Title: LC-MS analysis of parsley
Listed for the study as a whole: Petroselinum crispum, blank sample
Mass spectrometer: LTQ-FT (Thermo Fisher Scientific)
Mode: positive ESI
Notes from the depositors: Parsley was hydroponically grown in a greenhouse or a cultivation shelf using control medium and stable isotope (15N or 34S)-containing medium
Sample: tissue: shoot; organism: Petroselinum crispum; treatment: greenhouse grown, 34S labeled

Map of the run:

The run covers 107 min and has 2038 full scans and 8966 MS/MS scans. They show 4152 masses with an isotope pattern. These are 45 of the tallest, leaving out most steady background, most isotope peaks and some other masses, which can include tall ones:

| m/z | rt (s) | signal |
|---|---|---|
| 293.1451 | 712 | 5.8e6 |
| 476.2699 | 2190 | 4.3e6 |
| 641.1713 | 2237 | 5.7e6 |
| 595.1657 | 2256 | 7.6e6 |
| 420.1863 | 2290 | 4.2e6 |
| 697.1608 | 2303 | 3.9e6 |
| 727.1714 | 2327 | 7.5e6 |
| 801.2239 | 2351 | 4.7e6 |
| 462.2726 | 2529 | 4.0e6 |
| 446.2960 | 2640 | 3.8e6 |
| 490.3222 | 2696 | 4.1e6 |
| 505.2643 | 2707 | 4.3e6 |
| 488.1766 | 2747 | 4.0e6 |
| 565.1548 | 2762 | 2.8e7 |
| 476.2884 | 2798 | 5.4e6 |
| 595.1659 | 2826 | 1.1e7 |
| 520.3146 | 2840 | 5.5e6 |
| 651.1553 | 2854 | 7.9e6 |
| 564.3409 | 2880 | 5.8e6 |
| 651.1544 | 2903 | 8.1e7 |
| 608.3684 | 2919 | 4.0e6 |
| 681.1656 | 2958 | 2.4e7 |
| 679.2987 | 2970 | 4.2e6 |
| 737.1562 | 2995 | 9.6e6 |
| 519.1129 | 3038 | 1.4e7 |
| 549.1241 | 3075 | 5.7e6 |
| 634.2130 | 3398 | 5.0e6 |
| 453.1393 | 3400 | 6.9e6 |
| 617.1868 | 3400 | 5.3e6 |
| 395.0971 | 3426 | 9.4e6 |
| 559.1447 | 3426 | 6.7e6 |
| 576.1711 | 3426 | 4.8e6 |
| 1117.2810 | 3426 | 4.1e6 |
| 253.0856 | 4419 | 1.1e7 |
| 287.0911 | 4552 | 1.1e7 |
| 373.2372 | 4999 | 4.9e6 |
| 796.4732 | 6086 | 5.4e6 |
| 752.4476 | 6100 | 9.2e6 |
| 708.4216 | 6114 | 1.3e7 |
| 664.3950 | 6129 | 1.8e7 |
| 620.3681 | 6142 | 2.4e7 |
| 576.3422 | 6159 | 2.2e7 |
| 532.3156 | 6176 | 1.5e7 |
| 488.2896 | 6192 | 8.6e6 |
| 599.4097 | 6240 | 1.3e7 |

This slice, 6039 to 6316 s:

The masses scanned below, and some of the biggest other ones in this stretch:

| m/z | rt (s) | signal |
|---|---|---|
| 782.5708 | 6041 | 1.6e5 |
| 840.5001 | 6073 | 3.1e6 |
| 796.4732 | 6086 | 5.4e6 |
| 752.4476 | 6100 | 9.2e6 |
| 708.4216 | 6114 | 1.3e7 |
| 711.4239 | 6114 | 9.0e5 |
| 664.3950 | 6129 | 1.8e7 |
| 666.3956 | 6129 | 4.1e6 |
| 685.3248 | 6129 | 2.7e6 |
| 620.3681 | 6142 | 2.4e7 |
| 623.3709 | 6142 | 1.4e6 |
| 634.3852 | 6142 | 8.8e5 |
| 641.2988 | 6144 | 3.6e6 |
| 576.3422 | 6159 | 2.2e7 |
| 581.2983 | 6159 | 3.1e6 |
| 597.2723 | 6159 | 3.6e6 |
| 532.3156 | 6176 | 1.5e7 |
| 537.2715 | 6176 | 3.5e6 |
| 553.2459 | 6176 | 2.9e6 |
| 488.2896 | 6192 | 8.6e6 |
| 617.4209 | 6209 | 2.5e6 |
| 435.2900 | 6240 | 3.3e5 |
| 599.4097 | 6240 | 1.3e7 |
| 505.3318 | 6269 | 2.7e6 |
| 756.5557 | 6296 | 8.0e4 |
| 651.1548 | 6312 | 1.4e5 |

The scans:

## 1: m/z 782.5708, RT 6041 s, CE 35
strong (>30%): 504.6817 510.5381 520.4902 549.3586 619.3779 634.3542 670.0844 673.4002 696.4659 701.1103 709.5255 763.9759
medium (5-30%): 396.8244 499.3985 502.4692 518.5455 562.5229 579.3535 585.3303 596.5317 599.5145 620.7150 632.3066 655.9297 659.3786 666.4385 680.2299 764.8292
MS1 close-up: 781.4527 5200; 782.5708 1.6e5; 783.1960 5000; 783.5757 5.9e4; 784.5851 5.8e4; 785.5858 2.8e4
Ion formula probably C44H81NO8P+. This scan alone may not settle the call. Some main peaks are unassigned, so the spectrum may be mixed.

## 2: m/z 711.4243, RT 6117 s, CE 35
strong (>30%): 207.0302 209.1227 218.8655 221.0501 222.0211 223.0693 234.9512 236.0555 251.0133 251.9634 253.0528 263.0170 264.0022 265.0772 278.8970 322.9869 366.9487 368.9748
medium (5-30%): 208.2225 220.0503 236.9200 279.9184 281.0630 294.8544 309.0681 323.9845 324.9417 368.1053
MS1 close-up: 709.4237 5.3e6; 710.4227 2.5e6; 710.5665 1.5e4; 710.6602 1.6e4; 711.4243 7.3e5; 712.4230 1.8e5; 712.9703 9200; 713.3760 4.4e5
Tentative formulas, best first: C32H70KN2O8P2+, score 0.23. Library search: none.

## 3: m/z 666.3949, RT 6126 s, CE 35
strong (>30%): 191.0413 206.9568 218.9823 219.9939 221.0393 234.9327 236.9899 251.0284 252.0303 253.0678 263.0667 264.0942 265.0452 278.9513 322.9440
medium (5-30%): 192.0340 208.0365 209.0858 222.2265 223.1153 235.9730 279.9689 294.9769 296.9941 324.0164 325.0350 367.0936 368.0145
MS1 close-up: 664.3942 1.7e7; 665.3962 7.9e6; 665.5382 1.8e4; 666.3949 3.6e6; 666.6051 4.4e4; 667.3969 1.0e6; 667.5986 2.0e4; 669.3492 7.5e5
Tentative formulas, best first: C30H62NNaO11P+, score 0.27. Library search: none.

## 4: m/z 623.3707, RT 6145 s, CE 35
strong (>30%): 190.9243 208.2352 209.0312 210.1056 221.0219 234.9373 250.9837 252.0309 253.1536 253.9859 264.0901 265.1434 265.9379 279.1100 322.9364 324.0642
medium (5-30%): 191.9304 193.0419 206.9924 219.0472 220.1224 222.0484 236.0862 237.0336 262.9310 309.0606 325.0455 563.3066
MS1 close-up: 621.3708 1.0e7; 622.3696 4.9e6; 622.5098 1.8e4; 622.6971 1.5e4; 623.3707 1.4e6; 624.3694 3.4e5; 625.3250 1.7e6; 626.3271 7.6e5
Tentative formulas, best first: C25H61N4O7P2S+, score 0.18. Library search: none.

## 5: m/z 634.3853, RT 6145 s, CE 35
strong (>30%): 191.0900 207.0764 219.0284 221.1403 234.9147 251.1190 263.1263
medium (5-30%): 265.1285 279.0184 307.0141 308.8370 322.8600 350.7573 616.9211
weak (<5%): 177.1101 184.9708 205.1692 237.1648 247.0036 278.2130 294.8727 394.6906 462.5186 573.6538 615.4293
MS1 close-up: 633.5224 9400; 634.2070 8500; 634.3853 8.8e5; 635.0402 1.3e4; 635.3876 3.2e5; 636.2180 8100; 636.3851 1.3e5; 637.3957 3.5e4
Tentative formulas, best first: C37H52N3O6+, score 0.23. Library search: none.

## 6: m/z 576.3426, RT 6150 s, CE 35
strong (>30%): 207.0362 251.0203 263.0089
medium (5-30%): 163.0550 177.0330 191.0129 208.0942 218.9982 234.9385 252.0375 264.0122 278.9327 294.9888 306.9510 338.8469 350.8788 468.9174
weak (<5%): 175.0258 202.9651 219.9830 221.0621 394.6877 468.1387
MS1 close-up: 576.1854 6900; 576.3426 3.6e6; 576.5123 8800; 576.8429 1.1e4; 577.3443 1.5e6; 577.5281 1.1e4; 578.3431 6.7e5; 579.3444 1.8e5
Tentative formulas, best first: C27H56KNO7P+, score 0.42. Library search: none.

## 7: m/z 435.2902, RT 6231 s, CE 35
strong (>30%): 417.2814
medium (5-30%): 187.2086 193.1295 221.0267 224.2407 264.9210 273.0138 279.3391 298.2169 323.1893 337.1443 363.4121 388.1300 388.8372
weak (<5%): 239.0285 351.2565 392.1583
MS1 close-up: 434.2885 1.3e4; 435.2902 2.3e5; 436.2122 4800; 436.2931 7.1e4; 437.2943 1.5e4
Losses from the precursor: H2O to 417.2814. Formula: undetermined. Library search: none.

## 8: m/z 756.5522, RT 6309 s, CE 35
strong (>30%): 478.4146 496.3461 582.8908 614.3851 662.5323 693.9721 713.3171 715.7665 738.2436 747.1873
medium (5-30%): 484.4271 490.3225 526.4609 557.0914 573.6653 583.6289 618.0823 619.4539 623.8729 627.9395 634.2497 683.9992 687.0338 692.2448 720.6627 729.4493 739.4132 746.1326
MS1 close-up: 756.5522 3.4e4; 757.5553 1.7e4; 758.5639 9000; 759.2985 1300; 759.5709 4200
Ion formula probably C42H79NO8P+. Some main peaks are unassigned, so the spectrum may be mixed.

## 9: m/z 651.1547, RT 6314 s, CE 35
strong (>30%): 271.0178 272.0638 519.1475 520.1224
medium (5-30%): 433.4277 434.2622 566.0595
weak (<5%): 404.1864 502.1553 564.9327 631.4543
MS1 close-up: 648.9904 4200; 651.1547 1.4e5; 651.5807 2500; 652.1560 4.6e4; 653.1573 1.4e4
Tentative formulas, best first: C23H32N4O16P+, score 0.08. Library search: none.

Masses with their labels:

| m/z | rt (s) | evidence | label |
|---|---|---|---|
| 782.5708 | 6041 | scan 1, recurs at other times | tentatively C44H81NO8P+ (the spectrum may be mixed) (perhaps background, or a peak's tail) |
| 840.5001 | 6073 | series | probably a PEG-type polymer or detergent, one of a series 44.026 Da apart in neutral mass |
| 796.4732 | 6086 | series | probably a PEG-type polymer or detergent, one of a series 44.026 Da apart in neutral mass |
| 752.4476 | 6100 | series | probably a PEG-type polymer or detergent, one of a series 44.026 Da apart in neutral mass |
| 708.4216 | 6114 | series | probably a PEG-type polymer or detergent, one of a series 44.026 Da apart in neutral mass |
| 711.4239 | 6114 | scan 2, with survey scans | probably an isotope peak of 708.4216 |
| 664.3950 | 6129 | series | probably a PEG-type polymer or detergent, one of a series 44.026 Da apart in neutral mass |
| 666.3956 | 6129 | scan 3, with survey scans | probably an isotope peak of 664.3950 |
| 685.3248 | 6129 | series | probably a PEG-type polymer or detergent, one of a series 44.026 Da apart in neutral mass |
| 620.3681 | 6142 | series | probably a PEG-type polymer or detergent, one of a series 44.026 Da apart in neutral mass |
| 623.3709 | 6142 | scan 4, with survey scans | probably an isotope peak of 620.3681 |
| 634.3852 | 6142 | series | probably a PEG-type polymer or detergent, one of a series 44.026 Da apart in neutral mass |
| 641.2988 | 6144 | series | probably a PEG-type polymer or detergent, one of a series 44.026 Da apart in neutral mass |
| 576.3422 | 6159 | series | probably a PEG-type polymer or detergent, one of a series 44.026 Da apart in neutral mass |
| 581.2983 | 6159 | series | probably a PEG-type polymer or detergent, one of a series 44.026 Da apart in neutral mass |
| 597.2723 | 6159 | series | probably a PEG-type polymer or detergent, one of a series 44.026 Da apart in neutral mass |
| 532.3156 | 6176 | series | probably a PEG-type polymer or detergent, one of a series 44.026 Da apart in neutral mass |
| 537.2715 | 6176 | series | probably a PEG-type polymer or detergent, one of a series 44.026 Da apart in neutral mass |
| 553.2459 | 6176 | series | probably a PEG-type polymer or detergent, one of a series 44.026 Da apart in neutral mass |
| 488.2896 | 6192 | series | probably a PEG-type polymer or detergent, one of a series 44.026 Da apart in neutral mass |
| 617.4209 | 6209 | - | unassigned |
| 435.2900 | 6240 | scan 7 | unassigned |
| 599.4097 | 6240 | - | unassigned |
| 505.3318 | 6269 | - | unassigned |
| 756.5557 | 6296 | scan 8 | tentatively C42H79NO8P+ (the spectrum may be mixed) |
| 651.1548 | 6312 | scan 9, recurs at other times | unassigned (perhaps background, or a peak's tail) |